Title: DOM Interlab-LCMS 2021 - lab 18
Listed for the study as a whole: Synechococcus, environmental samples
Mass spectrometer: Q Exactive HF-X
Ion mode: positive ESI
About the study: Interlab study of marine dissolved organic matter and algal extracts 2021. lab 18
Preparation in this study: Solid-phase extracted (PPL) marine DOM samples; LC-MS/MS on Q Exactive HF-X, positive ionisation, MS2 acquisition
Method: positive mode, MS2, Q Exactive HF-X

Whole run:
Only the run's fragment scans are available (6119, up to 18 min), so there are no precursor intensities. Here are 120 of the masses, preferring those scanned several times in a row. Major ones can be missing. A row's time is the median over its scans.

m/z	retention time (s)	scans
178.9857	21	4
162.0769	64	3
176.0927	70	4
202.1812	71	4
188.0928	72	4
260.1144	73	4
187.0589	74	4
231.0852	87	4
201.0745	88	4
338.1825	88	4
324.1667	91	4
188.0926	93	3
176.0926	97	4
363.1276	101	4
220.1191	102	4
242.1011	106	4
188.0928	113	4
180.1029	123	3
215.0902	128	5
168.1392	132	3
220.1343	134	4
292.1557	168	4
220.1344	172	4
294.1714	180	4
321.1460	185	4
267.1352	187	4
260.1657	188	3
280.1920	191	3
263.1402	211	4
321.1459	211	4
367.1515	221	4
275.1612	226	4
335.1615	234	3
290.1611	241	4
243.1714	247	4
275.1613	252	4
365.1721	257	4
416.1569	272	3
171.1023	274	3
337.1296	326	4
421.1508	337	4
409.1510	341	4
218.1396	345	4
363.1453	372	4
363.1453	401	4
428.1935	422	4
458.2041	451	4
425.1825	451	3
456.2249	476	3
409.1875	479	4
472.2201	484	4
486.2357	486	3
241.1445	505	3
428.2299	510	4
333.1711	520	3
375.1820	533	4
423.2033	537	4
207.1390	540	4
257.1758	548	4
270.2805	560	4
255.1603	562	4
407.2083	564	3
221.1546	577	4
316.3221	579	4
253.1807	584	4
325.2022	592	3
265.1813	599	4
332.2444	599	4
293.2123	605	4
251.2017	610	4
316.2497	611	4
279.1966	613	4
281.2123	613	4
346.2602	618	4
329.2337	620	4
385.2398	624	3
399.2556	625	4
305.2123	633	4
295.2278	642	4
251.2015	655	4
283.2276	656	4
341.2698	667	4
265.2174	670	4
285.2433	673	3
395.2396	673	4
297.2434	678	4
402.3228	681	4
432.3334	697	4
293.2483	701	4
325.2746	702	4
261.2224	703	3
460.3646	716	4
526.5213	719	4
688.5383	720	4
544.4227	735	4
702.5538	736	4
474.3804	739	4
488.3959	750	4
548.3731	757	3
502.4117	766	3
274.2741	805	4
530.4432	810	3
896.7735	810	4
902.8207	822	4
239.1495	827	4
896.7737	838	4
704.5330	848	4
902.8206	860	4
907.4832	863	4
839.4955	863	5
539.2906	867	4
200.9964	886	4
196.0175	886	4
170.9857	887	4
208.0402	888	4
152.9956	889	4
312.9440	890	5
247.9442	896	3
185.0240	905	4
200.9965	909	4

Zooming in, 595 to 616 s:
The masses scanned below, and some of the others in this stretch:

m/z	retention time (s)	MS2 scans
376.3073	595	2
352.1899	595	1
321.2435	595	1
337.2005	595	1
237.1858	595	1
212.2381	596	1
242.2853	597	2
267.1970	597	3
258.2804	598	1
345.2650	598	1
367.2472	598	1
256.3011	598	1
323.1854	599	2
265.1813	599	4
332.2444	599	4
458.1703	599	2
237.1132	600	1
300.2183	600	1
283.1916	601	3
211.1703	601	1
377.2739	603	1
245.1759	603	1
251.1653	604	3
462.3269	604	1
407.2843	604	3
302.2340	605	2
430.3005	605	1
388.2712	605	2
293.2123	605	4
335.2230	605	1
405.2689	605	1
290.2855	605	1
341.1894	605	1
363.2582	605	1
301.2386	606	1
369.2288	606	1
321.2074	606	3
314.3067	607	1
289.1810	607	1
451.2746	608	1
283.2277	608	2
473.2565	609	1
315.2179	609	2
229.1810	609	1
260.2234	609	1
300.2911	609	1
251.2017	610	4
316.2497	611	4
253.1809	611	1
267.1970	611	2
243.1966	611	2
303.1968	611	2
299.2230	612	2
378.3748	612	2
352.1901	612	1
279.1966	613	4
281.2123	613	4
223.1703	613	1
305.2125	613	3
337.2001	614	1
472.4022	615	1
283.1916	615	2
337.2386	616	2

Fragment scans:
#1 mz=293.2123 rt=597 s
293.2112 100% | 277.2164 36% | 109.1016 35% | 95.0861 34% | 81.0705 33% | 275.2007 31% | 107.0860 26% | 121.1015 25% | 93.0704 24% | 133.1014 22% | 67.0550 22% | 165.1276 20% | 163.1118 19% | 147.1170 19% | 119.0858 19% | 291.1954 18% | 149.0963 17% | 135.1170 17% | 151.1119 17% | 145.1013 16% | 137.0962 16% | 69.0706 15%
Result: Ion formula C18H29O3+; adduct and structure open. Likely class: Fatty Acyls.
Peak assignments: 67.0550 C5H7+ | 69.0706 C5H9+ | 81.0705 C6H9+ | 93.0704 C7H9+ | 95.0861 C7H11+ | 107.0860 C8H11+ | 109.1016 C8H13+ | 119.0858 C9H11+ | 121.1015 C9H13+ | 133.1014 C10H13+ | 135.1170 C10H15+ | 137.0962 C9H13O+ | 145.1013 C11H13+ | 147.1170 C11H15+ | 149.0963 C10H13O+ | 151.1119 C10H15O+ | 163.1118 C11H15O+ | 165.1276 C11H17O+ | 275.2007 C18H27O2+ loss of H2O | 293.2112 C18H29O3+ precursor

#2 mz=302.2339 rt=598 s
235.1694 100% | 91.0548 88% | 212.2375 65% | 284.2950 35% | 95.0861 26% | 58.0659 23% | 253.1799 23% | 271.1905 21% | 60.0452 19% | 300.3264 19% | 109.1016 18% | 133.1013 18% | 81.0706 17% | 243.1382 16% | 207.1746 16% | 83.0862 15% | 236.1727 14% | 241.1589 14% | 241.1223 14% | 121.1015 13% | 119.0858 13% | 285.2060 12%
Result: Ion formula C16H32NO4+; adduct and structure open.
Peak assignments: 81.0706 C6H9+ | 83.0862 C6H11+ | 91.0548 C7H7+ | 95.0861 C7H11+ | 109.1016 C8H13+ | 119.0858 C9H11+ | 121.1015 C9H13+ | 133.1013 C10H13+ | 207.1746 C14H23O+ | 212.2375 C14H30N+ loss of C2H2O4 | 235.1694 C15H23O2+ | 253.1799 C15H25O3+ | 271.1905 C15H27O4+ loss of CH5N | 285.2060 C16H29O4+ loss of NH3

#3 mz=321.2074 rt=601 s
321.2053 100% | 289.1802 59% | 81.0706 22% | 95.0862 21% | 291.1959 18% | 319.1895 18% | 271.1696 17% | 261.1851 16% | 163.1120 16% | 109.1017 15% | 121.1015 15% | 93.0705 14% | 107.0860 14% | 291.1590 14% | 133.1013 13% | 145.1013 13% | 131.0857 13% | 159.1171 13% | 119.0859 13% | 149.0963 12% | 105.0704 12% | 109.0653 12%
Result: Ion formula C19H29O4+; adduct and structure open.
Peak assignments: 81.0706 C6H9+ | 93.0705 C7H9+ | 95.0862 C7H11+ | 105.0704 C8H9+ | 107.0860 C8H11+ | 109.0653 C7H9O+ | 109.1017 C8H13+ | 119.0859 C9H11+ | 121.1015 C9H13+ | 131.0857 C10H11+ | 133.1013 C10H13+ | 145.1013 C11H13+ | 149.0963 C10H13O+ | 159.1171 C12H15+ | 163.1120 C11H15O+ | 261.1851 C17H25O2+ loss of C2H4O2 | 271.1696 C18H23O2+ | 289.1802 C18H25O3+ loss of CH4O | 291.1590 C17H23O4+ loss of C2H6 | 291.1959 C18H27O3+ loss of CH2O | 321.2053 C19H29O4+ precursor

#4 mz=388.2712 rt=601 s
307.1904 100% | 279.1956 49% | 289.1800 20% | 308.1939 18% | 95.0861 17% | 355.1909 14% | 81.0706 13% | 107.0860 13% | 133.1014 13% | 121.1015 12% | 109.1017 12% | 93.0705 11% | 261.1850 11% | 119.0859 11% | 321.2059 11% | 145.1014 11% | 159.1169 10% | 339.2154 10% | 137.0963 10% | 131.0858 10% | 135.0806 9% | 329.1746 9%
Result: Likely formula C20H34O6 ([M+NH4]+, ion C20H38NO6+).
Peak assignments: 81.0706 C6H9+ | 93.0705 C7H9+ | 95.0861 C7H11+ | 107.0860 C8H11+ | 109.1017 C8H13+ | 119.0859 C9H11+ | 121.1015 C9H13+ | 131.0858 C10H11+ | 133.1014 C10H13+ | 135.0806 C9H11O+ | 137.0963 C9H13O+ | 145.1014 C11H13+ | 159.1169 C12H15+ | 261.1850 C17H25O2+ | 279.1956 C17H27O3+ | 289.1800 C18H25O3+ | 307.1904 C18H27O4+ | 321.2059 C19H29O4+

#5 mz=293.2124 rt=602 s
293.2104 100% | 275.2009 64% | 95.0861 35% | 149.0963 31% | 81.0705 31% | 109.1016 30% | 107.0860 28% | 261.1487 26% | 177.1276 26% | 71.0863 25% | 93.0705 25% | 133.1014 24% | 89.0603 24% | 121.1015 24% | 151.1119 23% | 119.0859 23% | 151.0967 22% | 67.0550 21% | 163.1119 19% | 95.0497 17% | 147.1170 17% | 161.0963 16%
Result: Ion formula C18H29O3+; adduct and structure open.
Peak assignments: 67.0550 C5H7+ | 71.0863 C5H11+ | 81.0705 C6H9+ | 93.0705 C7H9+ | 95.0497 C6H7O+ | 95.0861 C7H11+ | 107.0860 C8H11+ | 109.1016 C8H13+ | 119.0859 C9H11+ | 121.1015 C9H13+ | 133.1014 C10H13+ | 147.1170 C11H15+ | 149.0963 C10H13O+ | 151.1119 C10H15O+ | 161.0963 C11H13O+ | 163.1119 C11H15O+ | 177.1276 C12H17O+ | 275.2009 C18H27O2+ loss of H2O | 293.2104 C18H29O3+ precursor

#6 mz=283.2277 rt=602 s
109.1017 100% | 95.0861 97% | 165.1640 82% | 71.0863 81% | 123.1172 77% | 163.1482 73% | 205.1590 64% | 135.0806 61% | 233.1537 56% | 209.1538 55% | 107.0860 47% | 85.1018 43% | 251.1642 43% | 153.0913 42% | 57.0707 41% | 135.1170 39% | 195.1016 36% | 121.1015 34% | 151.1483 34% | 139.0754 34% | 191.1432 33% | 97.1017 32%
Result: Ion formula probably C17H31O3+.
Peak assignments: 57.0707 C4H9+ | 71.0863 C5H11+ | 85.1018 C6H13+ | 95.0861 C7H11+ | 97.1017 C7H13+ | 107.0860 C8H11+ | 109.1017 C8H13+ | 121.1015 C9H13+ | 123.1172 C9H15+ | 135.0806 C9H11O+ | 135.1170 C10H15+ | 139.0754 C8H11O2+ | 151.1483 C11H19+ | 153.0913 C9H13O2+ | 163.1482 C12H19+ | 165.1640 C12H21+ | 205.1590 C14H21O+ | 209.1538 C13H21O2+ loss of C4H10O

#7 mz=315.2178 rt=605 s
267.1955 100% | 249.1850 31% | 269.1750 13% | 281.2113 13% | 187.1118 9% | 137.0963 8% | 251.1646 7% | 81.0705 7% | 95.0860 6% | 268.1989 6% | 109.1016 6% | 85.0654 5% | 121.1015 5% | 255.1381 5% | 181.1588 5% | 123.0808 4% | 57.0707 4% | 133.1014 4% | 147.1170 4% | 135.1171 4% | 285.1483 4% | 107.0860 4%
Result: Likely formula C17H30O5 ([M+H]+, ion C17H31O5+).
Peak assignments: 57.0707 C4H9+ | 81.0705 C6H9+ | 85.0654 C5H9O+ | 95.0860 C7H11+ | 109.1016 C8H13+ | 121.1015 C9H13+ | 123.0808 C8H11O+ | 137.0963 C9H13O+ | 181.1588 C12H21O+ | 249.1850 C16H25O2+ | 251.1646 C15H23O3+ | 267.1955 C16H27O3+ loss of CH4O2 | 269.1750 C15H25O4+ loss of C2H6O

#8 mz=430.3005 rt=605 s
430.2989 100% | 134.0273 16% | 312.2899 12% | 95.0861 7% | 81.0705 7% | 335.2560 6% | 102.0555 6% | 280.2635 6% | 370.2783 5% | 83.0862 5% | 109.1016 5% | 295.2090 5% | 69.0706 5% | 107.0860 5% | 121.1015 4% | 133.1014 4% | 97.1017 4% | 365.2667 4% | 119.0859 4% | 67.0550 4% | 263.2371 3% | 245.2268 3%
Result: Precursor loses C2H4O2 to 370.2783. Formula candidates: C23H44NO4S+ 0.65. The first would be C23H43NO4S as [M+H]+. If C23H44NO4S+: peaks explained: 370.2783 C21H40NO2S+, 312.2899 C19H38NO2+, 295.2090 C18H31OS+, 280.2635 C18H34NO+, 263.2371 C18H31O+, 245.2268 C18H29+, 134.0273 C4H8NO2S+, 133.1014 C10H13+, 121.1015 C9H13+, 119.0859 C9H11+, 109.1016 C8H13+, 107.0860 C8H11+, 102.0555 C4H8NO2+, 97.1017 C7H13+, 95.0861 C7H11+, 83.0862 C6H11+, 81.0705 C6H9+, 69.0706 C5H9+, 67.0550 C5H7+. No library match.

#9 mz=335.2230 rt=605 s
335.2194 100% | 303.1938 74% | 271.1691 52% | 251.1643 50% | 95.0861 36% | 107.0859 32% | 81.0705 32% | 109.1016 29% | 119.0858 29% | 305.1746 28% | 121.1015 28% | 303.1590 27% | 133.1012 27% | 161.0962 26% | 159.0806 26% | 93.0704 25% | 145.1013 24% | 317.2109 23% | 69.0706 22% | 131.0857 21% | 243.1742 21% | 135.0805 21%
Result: Likely formula C20H30O4 ([M+H]+, ion C20H31O4+).
Peak assignments: 69.0706 C5H9+ | 81.0705 C6H9+ | 93.0704 C7H9+ | 95.0861 C7H11+ | 107.0859 C8H11+ | 109.1016 C8H13+ | 119.0858 C9H11+ | 121.1015 C9H13+ | 131.0857 C10H11+ | 133.1012 C10H13+ | 135.0805 C9H11O+ | 145.1013 C11H13+ | 159.0806 C11H11O+ | 161.0962 C11H13O+ | 243.1742 C17H23O+ loss of C3H8O3 | 251.1643 C15H23O3+ loss of C5H8O | 271.1691 C18H23O2+ | 305.1746 C18H25O4+ loss of C2H6 | 317.2109 C20H29O3+ loss of H2O | 335.2194 C20H31O4+ precursor

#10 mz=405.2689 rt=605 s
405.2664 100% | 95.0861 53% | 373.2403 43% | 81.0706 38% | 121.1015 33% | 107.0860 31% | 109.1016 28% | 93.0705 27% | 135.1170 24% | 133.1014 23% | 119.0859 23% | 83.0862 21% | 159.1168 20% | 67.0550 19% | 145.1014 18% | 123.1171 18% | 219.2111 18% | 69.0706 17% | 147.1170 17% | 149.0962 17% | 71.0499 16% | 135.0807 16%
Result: By mass alone: 159.1168 C12H15+, 147.1170 C11H15+, 145.1014 C11H13+, 135.1170 C10H15+, 133.1014 C10H13+, 123.1171 C9H15+, 121.1015 C9H13+, 119.0859 C9H11+, 109.1016 C8H13+, 107.0860 C8H11+, 95.0861 C7H11+, 93.0705 C7H9+, 83.0862 C6H11+, 81.0706 C6H9+, 71.0499 C4H7O+, 69.0706 C5H9+, 67.0550 C5H7+. Formula candidates: C21H41O5S+ 0.31. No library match.

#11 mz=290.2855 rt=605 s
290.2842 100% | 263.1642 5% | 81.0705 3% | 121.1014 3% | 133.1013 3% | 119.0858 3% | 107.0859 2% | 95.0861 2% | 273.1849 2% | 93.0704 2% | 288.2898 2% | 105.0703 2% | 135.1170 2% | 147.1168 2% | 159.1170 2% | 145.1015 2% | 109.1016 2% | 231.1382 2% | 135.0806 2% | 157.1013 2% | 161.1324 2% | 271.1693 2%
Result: By mass alone: 161.1324 C12H17+, 147.1168 C11H15+, 135.1170 C10H15+, 133.1013 C10H13+, 121.1014 C9H13+, 119.0858 C9H11+, 109.1016 C8H13+, 107.0859 C8H11+, 105.0703 C8H9+, 95.0861 C7H11+, 93.0704 C7H9+, 81.0705 C6H9+. Formula: undetermined. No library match.

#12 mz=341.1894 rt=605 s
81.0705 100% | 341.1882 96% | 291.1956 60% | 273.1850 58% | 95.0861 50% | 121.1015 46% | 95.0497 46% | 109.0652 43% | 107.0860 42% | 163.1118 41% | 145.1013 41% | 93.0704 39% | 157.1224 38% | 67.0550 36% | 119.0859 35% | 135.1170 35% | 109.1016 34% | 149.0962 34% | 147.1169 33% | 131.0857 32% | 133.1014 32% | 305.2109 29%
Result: Formula candidates: C18H30O4P+ 0.52. The first would be C18H29O4P as [M+H]+. If C18H30O4P+: assigned ions: 163.1118 C11H15O+, 149.0962 C10H13O+, 147.1169 C11H15+, 145.1013 C11H13+, 135.1170 C10H15+, 133.1014 C10H13+, 131.0857 C10H11+, 121.1015 C9H13+, 119.0859 C9H11+, 109.1016 C8H13+, 109.0652 C7H9O+, 107.0860 C8H11+, 95.0861 C7H11+, 95.0497 C6H7O+, 93.0704 C7H9+, 81.0705 C6H9+, 67.0550 C5H7+. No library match.

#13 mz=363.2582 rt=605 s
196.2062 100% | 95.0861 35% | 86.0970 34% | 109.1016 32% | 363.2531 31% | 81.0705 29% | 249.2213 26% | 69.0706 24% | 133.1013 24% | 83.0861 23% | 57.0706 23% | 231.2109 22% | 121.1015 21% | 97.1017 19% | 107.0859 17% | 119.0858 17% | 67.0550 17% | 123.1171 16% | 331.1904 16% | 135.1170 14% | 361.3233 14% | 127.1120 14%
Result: By mass alone: 135.1170 C10H15+, 133.1013 C10H13+, 123.1171 C9H15+, 121.1015 C9H13+, 119.0858 C9H11+, 109.1016 C8H13+, 107.0859 C8H11+, 97.1017 C7H13+, 95.0861 C7H11+, 86.0970 C5H12N+, 83.0861 C6H11+, 81.0705 C6H9+, 69.0706 C5H9+, 67.0550 C5H7+, 57.0706 C4H9+. Formula candidates: C20H35N4S+ 0.12. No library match.

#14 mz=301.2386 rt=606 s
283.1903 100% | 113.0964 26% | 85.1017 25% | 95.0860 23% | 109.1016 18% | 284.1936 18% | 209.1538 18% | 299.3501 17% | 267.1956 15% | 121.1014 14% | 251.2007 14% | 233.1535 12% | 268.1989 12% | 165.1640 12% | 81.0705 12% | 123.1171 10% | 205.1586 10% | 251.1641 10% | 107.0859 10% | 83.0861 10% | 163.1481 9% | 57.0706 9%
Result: Ion formula probably C17H33O4+.
Peak assignments: 57.0706 C4H9+ | 81.0705 C6H9+ | 83.0861 C6H11+ | 85.1017 C6H13+ | 95.0860 C7H11+ | 107.0859 C8H11+ | 109.1016 C8H13+ | 113.0964 C7H13O+ | 121.1014 C9H13+ | 123.1171 C9H15+ | 163.1481 C12H19+ | 165.1640 C12H21+ | 205.1586 C14H21O+ | 251.2007 C16H27O2+ | 267.1956 C16H27O3+

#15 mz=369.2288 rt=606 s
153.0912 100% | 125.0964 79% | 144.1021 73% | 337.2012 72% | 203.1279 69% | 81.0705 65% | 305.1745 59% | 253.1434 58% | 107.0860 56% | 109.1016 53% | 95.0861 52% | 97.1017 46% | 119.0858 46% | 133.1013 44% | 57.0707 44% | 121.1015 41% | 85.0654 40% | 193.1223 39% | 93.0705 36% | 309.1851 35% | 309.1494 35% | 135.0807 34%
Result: Ion formula C20H33O6+; adduct and structure open.
Peak assignments: 57.0707 C4H9+ | 81.0705 C6H9+ | 85.0654 C5H9O+ | 93.0705 C7H9+ | 95.0861 C7H11+ | 97.1017 C7H13+ | 107.0860 C8H11+ | 109.1016 C8H13+ | 119.0858 C9H11+ | 121.1015 C9H13+ | 125.0964 C8H13O+ | 133.1013 C10H13+ | 135.0807 C9H11O+ | 153.0912 C9H13O2+ | 193.1223 C12H17O2+ | 203.1279 C10H19O4+ | 253.1434 C14H21O4+ | 305.1745 C18H25O4+ | 337.2012 C19H29O5+ loss of CH4O

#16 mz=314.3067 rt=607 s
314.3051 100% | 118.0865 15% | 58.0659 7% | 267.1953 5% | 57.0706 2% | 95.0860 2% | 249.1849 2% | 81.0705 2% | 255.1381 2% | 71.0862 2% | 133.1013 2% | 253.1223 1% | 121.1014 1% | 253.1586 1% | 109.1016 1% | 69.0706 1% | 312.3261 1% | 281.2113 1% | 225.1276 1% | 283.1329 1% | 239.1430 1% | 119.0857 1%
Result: Ion formula probably C19H40NO2+.
Peak assignments: 57.0706 C4H9+ | 58.0659 C3H8N+ | 69.0706 C5H9+ | 71.0862 C5H11+ | 81.0705 C6H9+ | 95.0860 C7H11+ | 109.1016 C8H13+ | 118.0865 C5H12NO2+ | 119.0857 C9H11+ | 121.1014 C9H13+ | 133.1013 C10H13+ | 314.3051 C19H40NO2+ precursor

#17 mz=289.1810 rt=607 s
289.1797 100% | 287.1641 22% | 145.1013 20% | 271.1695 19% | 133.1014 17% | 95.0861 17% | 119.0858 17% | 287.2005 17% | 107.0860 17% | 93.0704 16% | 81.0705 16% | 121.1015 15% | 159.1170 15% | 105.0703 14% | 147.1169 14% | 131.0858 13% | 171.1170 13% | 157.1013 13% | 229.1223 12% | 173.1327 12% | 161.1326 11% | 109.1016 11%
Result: Ion formula C18H25O3+; adduct and structure open.
Peak assignments: 81.0705 C6H9+ | 93.0704 C7H9+ | 95.0861 C7H11+ | 105.0703 C8H9+ | 107.0860 C8H11+ | 109.1016 C8H13+ | 119.0858 C9H11+ | 121.1015 C9H13+ | 131.0858 C10H11+ | 133.1014 C10H13+ | 145.1013 C11H13+ | 147.1169 C11H15+ | 157.1013 C12H13+ | 159.1170 C12H15+ | 161.1326 C12H17+ | 171.1170 C13H15+ | 173.1327 C13H17+ | 229.1223 C15H17O2+ loss of C3H8O | 271.1695 C18H23O2+ loss of H2O | 289.1797 C18H25O3+ precursor

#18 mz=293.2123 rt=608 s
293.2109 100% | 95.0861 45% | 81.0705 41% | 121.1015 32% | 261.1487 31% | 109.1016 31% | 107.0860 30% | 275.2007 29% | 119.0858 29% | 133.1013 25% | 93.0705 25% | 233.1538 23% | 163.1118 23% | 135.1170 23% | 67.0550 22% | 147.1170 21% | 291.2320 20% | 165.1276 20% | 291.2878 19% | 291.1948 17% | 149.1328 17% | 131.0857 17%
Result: Ion formula C18H29O3+; adduct and structure open. Likely class: Fatty Acyls.
Peak assignments: 67.0550 C5H7+ | 81.0705 C6H9+ | 93.0705 C7H9+ | 95.0861 C7H11+ | 107.0860 C8H11+ | 109.1016 C8H13+ | 119.0858 C9H11+ | 121.1015 C9H13+ | 131.0857 C10H11+ | 133.1013 C10H13+ | 135.1170 C10H15+ | 147.1170 C11H15+ | 149.1328 C11H17+ | 163.1118 C11H15O+ | 165.1276 C11H17O+ | 233.1538 C15H21O2+ loss of C3H8O | 275.2007 C18H27O2+ loss of H2O | 293.2109 C18H29O3+ precursor

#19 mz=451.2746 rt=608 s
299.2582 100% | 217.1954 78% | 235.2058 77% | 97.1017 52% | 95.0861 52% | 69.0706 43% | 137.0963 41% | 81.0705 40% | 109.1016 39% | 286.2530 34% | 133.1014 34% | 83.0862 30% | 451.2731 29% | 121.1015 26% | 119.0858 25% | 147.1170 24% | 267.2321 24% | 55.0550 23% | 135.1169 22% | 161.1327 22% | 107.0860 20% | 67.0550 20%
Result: By mass alone: 161.1327 C12H17+, 147.1170 C11H15+, 135.1169 C10H15+, 133.1014 C10H13+, 121.1015 C9H13+, 119.0858 C9H11+, 109.1016 C8H13+, 107.0860 C8H11+, 97.1017 C7H13+, 95.0861 C7H11+, 83.0862 C6H11+, 81.0705 C6H9+, 69.0706 C5H9+, 67.0550 C5H7+, 55.0550 C4H7+. Formula: undetermined. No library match.

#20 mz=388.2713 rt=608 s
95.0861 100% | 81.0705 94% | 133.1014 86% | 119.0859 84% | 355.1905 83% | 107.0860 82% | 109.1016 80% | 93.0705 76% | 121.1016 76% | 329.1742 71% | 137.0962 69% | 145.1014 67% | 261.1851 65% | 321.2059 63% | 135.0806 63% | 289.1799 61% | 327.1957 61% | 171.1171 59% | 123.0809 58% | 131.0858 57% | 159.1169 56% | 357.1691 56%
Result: Ion formula probably C20H38NO6+.
Peak assignments: 81.0705 C6H9+ | 93.0705 C7H9+ | 95.0861 C7H11+ | 107.0860 C8H11+ | 109.1016 C8H13+ | 119.0859 C9H11+ | 121.1016 C9H13+ | 123.0809 C8H11O+ | 131.0858 C10H11+ | 133.1014 C10H13+ | 135.0806 C9H11O+ | 137.0962 C9H13O+ | 145.1014 C11H13+ | 159.1169 C12H15+ | 171.1171 C13H15+ | 261.1851 C17H25O2+ | 289.1799 C18H25O3+ | 321.2059 C19H29O4+

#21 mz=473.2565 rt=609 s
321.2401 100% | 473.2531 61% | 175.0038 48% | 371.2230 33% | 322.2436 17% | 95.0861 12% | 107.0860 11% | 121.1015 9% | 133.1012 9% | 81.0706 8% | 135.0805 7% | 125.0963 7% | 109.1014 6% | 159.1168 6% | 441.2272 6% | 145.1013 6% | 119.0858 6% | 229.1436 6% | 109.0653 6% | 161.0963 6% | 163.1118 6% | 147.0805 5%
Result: By mass alone: 159.1168 C12H15+, 145.1013 C11H13+, 133.1012 C10H13+, 121.1015 C9H13+, 119.0858 C9H11+, 109.1014 C8H13+, 109.0653 C7H9O+, 107.0860 C8H11+, 95.0861 C7H11+, 81.0706 C6H9+. Formula: undetermined. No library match.

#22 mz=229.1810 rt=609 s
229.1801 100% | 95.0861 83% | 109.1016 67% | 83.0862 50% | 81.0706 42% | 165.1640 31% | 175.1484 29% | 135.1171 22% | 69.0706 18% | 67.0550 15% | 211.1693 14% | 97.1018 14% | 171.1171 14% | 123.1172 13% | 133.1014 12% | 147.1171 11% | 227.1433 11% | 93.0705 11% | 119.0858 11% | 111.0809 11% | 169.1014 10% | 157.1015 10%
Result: Ion formula C13H25O3+; adduct and structure open.
Peak assignments: 67.0550 C5H7+ | 69.0706 C5H9+ | 81.0706 C6H9+ | 83.0862 C6H11+ | 93.0705 C7H9+ | 95.0861 C7H11+ | 97.1018 C7H13+ | 109.1016 C8H13+ | 111.0809 C7H11O+ | 119.0858 C9H11+ | 123.1172 C9H15+ | 133.1014 C10H13+ | 135.1171 C10H15+ | 147.1171 C11H15+ | 165.1640 C12H21+ loss of CH2O2 + H2O | 175.1484 C13H19+ loss of 3 H2O | 211.1693 C13H23O2+ loss of H2O | 229.1801 C13H25O3+ precursor

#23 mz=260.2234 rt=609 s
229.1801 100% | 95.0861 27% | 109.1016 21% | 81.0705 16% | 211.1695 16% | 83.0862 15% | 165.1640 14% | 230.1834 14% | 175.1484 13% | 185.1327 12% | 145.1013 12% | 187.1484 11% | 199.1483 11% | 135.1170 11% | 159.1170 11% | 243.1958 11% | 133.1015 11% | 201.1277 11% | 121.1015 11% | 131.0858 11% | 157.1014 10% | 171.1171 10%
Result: Likely formula C14H26O3 ([M+NH4]+, ion C14H30NO3+).
Peak assignments: 81.0705 C6H9+ | 83.0862 C6H11+ | 95.0861 C7H11+ | 109.1016 C8H13+ | 121.1015 C9H13+ | 131.0858 C10H11+ | 133.1015 C10H13+ | 135.1170 C10H15+ | 165.1640 C12H21+ | 175.1484 C13H19+ | 211.1695 C13H23O2+ | 229.1801 C13H25O3+ loss of CH5N | 243.1958 C14H27O3+ loss of NH3

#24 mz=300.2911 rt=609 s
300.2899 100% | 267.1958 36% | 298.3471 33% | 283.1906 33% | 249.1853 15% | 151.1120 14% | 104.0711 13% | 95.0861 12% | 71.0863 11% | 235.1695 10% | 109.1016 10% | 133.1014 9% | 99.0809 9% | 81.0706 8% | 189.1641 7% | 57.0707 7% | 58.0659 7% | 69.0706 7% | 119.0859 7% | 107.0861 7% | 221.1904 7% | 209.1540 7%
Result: Ion formula probably C18H38NO2+.

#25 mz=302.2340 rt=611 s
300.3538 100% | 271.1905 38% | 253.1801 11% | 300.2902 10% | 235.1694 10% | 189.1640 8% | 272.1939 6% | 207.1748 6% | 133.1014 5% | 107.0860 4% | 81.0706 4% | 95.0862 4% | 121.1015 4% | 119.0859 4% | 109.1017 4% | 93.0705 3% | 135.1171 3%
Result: Likely formula C16H28O4 ([M+NH4]+, ion C16H32NO4+). Some main peaks are unassigned, so the spectrum may be mixed.

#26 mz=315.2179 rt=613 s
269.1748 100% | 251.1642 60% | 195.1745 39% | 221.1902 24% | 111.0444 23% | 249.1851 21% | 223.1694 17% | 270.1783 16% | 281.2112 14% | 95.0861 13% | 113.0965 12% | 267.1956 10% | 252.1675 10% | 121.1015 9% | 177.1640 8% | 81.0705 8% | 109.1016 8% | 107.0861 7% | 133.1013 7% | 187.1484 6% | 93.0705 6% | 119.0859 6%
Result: Likely formula C17H30O5 ([M+H]+, ion C17H31O5+).
Peak assignments: 81.0705 C6H9+ | 93.0705 C7H9+ | 95.0861 C7H11+ | 107.0861 C8H11+ | 109.1016 C8H13+ | 111.0444 C6H7O2+ | 113.0965 C7H13O+ | 119.0859 C9H11+ | 121.1015 C9H13+ | 133.1013 C10H13+ | 177.1640 C13H21+ | 187.1484 C14H19+ | 195.1745 C13H23O+ | 221.1902 C15H25O+ loss of C2H6O4 | 223.1694 C14H23O2+ loss of C3H8O3 | 249.1851 C16H25O2+ | 251.1642 C15H23O3+ | 267.1956 C16H27O3+ loss of CH4O2 | 269.1748 C15H25O4+ loss of C2H6O

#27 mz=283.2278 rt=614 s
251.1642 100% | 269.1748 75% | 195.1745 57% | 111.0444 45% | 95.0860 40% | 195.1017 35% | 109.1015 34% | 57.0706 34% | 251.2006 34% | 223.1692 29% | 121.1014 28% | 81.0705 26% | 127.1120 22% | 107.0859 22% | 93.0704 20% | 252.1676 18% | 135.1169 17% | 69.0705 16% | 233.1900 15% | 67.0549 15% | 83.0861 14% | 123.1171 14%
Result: Ion formula C17H31O3+; adduct and structure open.
Peak assignments: 57.0706 C4H9+ | 67.0549 C5H7+ | 69.0705 C5H9+ | 81.0705 C6H9+ | 83.0861 C6H11+ | 93.0704 C7H9+ | 95.0860 C7H11+ | 107.0859 C8H11+ | 109.1015 C8H13+ | 111.0444 C6H7O2+ | 121.1014 C9H13+ | 123.1171 C9H15+ | 127.1120 C8H15O+ | 135.1169 C10H15+ | 195.1745 C13H23O+ loss of C4H8O2 | 223.1692 C14H23O2+ loss of C3H8O | 233.1900 C16H25O+ | 251.2006 C16H27O2+ loss of CH4O

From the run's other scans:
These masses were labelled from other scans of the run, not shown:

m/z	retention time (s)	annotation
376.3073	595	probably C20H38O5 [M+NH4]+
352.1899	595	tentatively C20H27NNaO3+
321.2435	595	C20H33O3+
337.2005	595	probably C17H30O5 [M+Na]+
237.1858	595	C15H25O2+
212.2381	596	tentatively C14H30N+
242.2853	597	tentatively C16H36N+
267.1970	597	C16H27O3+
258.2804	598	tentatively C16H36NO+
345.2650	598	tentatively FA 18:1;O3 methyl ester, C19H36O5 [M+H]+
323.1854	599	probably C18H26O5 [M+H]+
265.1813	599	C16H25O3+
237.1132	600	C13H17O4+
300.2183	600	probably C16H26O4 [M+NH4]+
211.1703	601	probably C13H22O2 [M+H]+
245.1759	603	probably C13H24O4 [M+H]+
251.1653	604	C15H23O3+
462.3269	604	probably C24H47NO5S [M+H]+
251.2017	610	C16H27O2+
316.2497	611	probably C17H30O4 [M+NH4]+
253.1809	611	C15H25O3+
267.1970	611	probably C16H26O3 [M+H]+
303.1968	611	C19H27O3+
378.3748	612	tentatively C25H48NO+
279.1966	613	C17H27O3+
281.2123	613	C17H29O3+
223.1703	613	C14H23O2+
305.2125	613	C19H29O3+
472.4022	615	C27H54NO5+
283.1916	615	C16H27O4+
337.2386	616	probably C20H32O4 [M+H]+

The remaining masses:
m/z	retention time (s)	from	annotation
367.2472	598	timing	probably [M+Na]+ of the molecule that gives 345.2650 (tentatively FA 18:1;O3 methyl ester)
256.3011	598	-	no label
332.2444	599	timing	probably [M+NH4]+ of the molecule that gives 337.2005 (C17H30O5)
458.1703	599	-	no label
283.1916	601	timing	probably [M+H]+ of the molecule that gives 300.2183 (C16H26O4)
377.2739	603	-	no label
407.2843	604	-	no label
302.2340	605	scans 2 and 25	probably C16H28O4 [M+NH4]+ (the spectrum may be mixed)
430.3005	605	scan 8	no label
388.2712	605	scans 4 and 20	probably C20H34O6 [M+NH4]+
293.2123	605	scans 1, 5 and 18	C18H29O3+
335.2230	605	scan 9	probably C20H30O4 [M+H]+
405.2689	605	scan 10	no label
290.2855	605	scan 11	no label
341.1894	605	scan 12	no label
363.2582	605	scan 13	no label
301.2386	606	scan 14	tentatively C17H33O4+
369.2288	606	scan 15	C20H33O6+
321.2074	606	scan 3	C19H29O4+
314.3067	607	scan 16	tentatively C19H40NO2+
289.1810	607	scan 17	C18H25O3+
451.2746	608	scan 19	no label
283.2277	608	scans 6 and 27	tentatively C17H31O3+
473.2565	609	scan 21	no label
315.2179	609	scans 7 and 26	probably C17H30O5 [M+H]+
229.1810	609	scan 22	C13H25O3+
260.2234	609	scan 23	probably C14H26O3 [M+NH4]+
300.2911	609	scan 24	tentatively C18H38NO2+
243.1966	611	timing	probably [M+H]+ of the molecule that gives 260.2234 (C14H26O3)
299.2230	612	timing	probably [M+H]+ of the molecule that gives 316.2497 (C17H30O4)
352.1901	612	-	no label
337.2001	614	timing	probably [M+Na]+ of the molecule that gives 315.2179 (C17H30O5)

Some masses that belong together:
- At 595 s, 2 masses probably come from one molecule, C17H30O5: 337.2005 [M+Na]+ and 332.2444 [M+NH4]+.
- At 598 s, 2 masses probably come from one molecule, tentatively FA 18:1;O3 methyl ester (C19H36O5): 345.2650 [M+H]+ and 367.2472 [M+Na]+.
- At 600 s, 2 masses probably come from one molecule, C16H26O4: 300.2183 [M+NH4]+ and 283.1916 [M+H]+.
- At 609 s, 2 masses probably come from one molecule, C17H30O5: 315.2179 [M+H]+ and 337.2001 [M+Na]+.
- At 609 s, 2 masses probably come from one molecule, C14H26O3: 260.2234 [M+NH4]+ and 243.1966 [M+H]+.
- At 611 s, 2 masses probably come from one molecule, C17H30O4: 316.2497 [M+NH4]+ and 299.2230 [M+H]+.